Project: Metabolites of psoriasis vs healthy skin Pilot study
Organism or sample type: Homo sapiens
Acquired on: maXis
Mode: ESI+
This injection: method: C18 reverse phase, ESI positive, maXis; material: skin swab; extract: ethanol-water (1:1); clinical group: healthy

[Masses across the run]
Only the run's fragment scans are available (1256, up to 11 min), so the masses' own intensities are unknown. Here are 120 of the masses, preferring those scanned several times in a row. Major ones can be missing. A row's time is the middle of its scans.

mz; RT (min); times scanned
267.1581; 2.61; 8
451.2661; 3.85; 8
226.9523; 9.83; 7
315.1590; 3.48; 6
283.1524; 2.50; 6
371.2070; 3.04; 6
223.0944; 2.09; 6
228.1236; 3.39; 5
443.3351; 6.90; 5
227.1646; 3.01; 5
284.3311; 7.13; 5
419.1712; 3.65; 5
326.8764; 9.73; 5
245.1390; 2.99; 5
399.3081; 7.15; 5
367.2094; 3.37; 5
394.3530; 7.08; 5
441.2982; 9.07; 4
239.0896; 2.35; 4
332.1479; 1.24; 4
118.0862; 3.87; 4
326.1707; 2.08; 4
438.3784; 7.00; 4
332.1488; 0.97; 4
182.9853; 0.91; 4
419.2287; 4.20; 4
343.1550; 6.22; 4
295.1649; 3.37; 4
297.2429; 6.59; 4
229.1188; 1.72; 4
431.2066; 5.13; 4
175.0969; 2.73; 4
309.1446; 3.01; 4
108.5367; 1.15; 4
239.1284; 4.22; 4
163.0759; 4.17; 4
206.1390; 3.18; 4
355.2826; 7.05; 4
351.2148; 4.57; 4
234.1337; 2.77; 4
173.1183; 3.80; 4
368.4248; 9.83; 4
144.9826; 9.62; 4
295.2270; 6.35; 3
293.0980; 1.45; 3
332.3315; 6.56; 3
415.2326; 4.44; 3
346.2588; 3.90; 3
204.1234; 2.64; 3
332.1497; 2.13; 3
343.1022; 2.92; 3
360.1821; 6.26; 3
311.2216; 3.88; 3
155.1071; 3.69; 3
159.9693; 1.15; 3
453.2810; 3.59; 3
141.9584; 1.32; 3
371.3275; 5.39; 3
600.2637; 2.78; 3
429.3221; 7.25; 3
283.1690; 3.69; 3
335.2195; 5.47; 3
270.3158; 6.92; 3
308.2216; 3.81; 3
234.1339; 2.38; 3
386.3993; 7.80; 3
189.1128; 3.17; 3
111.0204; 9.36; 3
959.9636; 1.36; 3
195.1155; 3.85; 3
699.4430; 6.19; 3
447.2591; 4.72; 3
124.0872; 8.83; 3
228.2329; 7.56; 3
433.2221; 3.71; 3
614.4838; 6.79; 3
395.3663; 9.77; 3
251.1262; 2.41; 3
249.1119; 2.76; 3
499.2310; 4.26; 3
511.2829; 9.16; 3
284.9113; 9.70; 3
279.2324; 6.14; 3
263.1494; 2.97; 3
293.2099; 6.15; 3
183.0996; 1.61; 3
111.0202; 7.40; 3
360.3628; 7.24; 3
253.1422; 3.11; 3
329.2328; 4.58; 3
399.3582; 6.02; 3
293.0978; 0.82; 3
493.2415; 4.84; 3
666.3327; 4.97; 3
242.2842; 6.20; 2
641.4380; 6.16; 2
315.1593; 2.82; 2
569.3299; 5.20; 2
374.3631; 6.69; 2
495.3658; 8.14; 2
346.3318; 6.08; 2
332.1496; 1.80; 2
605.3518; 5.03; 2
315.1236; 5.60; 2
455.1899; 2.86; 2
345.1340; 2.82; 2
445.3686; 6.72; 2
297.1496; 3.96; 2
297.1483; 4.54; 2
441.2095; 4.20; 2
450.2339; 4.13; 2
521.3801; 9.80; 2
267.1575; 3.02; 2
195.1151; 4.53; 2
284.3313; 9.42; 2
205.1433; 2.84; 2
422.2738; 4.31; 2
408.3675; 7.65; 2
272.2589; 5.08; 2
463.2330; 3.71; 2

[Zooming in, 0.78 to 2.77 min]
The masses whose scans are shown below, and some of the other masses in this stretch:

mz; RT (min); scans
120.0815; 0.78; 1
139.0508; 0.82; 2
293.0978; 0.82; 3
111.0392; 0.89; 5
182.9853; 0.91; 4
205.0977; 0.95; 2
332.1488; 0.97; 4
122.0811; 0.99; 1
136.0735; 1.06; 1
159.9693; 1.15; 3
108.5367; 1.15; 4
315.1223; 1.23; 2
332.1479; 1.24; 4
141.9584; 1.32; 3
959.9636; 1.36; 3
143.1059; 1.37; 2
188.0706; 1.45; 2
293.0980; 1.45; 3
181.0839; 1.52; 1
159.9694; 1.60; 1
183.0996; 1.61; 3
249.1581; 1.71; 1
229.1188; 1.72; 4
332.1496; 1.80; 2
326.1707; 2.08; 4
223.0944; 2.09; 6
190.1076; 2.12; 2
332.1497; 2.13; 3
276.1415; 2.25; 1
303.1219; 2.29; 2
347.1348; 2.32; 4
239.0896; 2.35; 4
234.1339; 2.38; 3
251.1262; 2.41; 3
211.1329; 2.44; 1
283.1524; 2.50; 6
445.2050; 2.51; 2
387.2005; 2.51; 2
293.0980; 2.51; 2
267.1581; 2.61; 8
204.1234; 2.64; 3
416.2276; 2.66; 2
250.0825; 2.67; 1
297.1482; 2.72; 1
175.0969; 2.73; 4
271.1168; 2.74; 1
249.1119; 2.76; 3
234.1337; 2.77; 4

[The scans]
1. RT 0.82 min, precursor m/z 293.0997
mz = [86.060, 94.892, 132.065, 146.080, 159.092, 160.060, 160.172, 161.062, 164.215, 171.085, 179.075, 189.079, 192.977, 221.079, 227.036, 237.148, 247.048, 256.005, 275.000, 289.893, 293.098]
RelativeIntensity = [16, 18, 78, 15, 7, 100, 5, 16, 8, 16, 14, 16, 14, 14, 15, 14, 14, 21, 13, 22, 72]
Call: [M+H]+ of C10H16N2O8, probably EDTA, O=C(O)CN(CCN(CC(=O)O)CC(=O)O)CC(=O)O. Estimated probability 0.86. Class: Carboxylic acids and derivatives. This scan alone may not settle the call.
Candidates for C10H16N2O8 [M+H]+, with the chance of each: 0.86 EDTA, O=C(O)CN(CCN(CC(=O)O)CC(=O)O)CC(=O)O; 0.14 not listed
Peak assignments: 86.060: C4H8NO+; 132.065: C5H10NO3+; 146.080: C6H12NO3+; 160.060: C6H10NO4+ (piece *CCN(CC(=O)O)CC(=O)O); 293.098: C10H17N2O8+ (precursor)

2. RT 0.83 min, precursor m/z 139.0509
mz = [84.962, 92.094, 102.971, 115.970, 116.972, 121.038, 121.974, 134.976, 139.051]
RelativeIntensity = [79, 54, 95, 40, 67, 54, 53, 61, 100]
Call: Best ion formula, uncertain: C6H7N2O2+. This scan alone may not settle the call. Much of the strong signal is not assigned to this ion.

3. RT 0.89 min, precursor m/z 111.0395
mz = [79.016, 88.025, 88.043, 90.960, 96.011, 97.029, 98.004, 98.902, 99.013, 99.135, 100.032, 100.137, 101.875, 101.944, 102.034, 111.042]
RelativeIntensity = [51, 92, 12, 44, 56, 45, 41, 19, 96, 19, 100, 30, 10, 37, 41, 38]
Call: No formula scored well. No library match.

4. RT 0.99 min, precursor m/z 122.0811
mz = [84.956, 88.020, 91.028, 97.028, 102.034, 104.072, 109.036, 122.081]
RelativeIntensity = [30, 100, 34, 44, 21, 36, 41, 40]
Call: Best ion formula, uncertain: C4H12NO3+. This scan alone may not settle the call. Much of the strong signal is not assigned to this ion.

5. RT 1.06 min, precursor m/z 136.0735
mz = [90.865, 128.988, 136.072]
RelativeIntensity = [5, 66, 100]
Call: Best ion formula, uncertain: C6H11NNaO+. Another ion of the same compound would help confirm this.

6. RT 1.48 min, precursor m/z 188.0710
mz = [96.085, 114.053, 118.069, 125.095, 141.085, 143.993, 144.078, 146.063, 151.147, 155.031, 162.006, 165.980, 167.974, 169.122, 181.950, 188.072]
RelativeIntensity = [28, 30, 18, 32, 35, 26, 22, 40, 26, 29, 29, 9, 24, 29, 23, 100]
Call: No formula scored well. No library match.

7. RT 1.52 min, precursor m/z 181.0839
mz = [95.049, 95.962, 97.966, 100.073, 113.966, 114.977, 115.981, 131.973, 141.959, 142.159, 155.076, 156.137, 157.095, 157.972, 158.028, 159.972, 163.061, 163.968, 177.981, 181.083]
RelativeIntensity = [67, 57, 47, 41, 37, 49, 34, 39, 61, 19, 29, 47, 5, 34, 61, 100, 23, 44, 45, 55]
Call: By mass alone: 95.049 C6H7O+. No formula scored well. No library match.

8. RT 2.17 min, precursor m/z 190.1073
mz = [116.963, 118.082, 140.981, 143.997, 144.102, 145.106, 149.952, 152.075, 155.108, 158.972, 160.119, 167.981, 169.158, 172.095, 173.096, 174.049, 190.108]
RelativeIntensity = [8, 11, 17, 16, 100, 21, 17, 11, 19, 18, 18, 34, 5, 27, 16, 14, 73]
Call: Best ion formula, uncertain: C8H16NO4+.

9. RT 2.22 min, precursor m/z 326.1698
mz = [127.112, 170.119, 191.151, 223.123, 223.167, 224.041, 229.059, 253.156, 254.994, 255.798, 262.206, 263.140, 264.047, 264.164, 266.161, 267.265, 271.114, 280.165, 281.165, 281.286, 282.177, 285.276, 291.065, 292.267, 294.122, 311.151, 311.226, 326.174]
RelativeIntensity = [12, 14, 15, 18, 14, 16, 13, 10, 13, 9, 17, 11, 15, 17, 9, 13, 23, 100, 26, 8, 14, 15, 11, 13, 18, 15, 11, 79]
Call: Precursor loses CH2O2 to 280.165. By mass alone: 127.112 C8H15O+. No formula scored well. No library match.

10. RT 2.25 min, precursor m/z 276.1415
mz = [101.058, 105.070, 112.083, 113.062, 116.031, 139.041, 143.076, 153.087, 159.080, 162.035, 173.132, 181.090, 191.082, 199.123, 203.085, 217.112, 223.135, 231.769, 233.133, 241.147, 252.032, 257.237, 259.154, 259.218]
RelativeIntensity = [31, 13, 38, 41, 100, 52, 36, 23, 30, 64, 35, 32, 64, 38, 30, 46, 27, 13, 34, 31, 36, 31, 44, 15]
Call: By mass alone: 173.132 C13H17+, 105.070 C8H9+. No formula scored well. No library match.

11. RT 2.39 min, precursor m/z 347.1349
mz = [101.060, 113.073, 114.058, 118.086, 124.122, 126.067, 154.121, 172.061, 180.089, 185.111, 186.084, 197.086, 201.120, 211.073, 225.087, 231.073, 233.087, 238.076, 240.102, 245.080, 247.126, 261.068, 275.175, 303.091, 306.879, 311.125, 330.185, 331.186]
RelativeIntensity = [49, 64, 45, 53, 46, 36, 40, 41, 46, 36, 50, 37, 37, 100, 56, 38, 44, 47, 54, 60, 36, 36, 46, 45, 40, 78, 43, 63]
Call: Best ion formula, uncertain: C15H23O9+. This scan alone may not settle the call. Much of the strong signal is not assigned to this ion.

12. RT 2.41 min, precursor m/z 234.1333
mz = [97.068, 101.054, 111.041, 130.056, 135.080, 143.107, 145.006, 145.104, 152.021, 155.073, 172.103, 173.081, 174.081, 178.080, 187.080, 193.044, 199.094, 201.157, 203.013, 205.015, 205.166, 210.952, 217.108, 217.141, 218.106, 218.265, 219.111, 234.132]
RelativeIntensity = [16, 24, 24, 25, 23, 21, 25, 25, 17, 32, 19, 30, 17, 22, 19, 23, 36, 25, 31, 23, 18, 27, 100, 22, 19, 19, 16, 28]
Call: Ion formula C10H20NO5+; adduct and structure open. This scan alone may not settle the call. Much of the strong signal is not assigned to this ion.

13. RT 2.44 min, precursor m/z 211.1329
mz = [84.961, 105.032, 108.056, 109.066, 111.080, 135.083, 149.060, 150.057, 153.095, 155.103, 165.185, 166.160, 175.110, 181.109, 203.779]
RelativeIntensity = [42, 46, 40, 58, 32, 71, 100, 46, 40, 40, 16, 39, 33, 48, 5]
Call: Best ion formula, uncertain: C12H19O3+.

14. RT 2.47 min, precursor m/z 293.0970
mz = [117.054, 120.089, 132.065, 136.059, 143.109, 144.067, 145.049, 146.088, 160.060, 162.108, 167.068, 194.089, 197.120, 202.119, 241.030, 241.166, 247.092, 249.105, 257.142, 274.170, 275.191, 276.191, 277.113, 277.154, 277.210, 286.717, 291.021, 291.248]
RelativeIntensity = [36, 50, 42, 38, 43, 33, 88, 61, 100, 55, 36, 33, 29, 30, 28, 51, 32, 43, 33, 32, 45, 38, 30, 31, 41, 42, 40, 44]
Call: Precursor loses CH2O2 to 247.092. By mass alone: 132.065 C5H10NO3+. No formula scored well. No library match.

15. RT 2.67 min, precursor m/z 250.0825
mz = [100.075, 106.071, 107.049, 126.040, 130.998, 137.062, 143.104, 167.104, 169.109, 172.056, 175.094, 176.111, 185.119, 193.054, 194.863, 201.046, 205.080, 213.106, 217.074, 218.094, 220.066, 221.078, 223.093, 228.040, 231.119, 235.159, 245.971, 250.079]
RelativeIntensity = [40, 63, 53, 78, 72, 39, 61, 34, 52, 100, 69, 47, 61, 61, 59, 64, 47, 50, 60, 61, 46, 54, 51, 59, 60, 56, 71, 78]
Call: By mass alone: 107.049 C7H7O+, 100.075 C5H10NO+. No formula scored well. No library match.

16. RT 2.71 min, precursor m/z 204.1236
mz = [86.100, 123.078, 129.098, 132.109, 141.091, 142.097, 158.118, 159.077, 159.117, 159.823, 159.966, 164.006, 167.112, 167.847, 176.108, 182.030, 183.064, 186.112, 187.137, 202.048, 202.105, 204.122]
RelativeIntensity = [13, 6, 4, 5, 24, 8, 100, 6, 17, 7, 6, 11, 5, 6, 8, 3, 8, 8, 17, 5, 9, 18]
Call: Ion formula C9H18NO4+; adduct and structure open. Estimated probability 0.98.
Peak assignments: 141.091: C8H13O2+ (loss of CH5NO2); 158.118: C8H16NO2+ (loss of CH2O2); 186.112: C9H16NO3+ (loss of H2O); 204.122: C9H18NO4+ (precursor)

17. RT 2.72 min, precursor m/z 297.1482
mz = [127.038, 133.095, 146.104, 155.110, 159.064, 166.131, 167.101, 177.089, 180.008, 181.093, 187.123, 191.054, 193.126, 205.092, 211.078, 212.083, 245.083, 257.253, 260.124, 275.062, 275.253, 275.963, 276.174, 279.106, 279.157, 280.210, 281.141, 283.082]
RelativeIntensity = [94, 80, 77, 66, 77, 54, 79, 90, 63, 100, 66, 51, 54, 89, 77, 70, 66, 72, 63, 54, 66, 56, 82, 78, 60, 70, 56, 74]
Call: Best ion formula, uncertain: C19H21O3+. This scan alone may not settle the call. Much of the strong signal is not assigned to this ion.

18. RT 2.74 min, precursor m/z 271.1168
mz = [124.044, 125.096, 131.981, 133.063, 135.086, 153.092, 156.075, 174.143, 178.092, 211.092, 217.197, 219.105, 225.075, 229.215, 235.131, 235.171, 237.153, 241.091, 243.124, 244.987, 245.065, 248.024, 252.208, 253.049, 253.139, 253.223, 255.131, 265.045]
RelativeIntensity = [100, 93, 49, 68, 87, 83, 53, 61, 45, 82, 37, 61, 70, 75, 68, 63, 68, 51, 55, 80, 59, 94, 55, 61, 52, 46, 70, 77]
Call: Precursor loses C2H6O to 225.075. No formula scored well. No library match.

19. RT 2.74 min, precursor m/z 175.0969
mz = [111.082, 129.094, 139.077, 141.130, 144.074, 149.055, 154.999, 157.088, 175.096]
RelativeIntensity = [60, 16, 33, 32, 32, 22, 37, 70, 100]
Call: Ion formula C8H15O4+; adduct and structure open. This scan alone may not settle the call.

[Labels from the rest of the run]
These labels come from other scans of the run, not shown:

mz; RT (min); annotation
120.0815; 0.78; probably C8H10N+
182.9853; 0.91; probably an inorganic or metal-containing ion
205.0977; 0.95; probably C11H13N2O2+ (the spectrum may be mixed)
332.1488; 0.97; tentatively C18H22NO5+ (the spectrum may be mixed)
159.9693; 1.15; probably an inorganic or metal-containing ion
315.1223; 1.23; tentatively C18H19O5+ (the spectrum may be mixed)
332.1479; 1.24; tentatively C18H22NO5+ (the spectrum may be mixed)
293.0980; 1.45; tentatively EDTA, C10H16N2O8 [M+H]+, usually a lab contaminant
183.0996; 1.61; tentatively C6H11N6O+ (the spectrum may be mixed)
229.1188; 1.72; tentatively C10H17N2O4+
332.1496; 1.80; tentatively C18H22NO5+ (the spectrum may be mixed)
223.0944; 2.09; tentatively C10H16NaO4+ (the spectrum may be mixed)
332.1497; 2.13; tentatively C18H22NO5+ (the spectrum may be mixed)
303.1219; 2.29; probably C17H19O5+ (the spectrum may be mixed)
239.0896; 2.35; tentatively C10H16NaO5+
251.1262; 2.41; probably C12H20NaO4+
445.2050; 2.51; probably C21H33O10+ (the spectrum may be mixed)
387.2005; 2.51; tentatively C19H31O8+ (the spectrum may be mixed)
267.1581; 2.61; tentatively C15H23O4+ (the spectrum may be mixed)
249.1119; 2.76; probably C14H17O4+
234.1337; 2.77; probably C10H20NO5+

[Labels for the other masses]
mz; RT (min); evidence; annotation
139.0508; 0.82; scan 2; tentatively C6H7N2O2+ (the spectrum may be mixed)
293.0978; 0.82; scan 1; likely EDTA, C10H16N2O8 [M+H]+, usually a lab contaminant
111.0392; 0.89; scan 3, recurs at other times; unassigned (perhaps background, or a peak's tail)
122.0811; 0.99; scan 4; tentatively C4H12NO3+ (the spectrum may be mixed)
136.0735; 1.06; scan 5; tentatively C6H11NNaO+
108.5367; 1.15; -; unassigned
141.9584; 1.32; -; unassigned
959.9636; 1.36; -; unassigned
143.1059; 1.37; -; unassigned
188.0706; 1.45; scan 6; unassigned
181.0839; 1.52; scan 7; unassigned
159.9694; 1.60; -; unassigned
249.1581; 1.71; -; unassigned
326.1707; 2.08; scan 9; unassigned
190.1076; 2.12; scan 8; tentatively C8H16NO4+
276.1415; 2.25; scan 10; unassigned
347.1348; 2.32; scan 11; tentatively C15H23O9+ (the spectrum may be mixed)
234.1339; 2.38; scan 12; probably C10H20NO5+ (the spectrum may be mixed)
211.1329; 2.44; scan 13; tentatively C12H19O3+
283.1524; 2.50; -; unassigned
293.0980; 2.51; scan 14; unassigned
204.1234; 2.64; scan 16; C9H18NO4+
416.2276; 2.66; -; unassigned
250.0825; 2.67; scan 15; unassigned
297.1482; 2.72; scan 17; tentatively C19H21O3+ (the spectrum may be mixed)
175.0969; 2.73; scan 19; probably C8H15O4+
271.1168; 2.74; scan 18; unassigned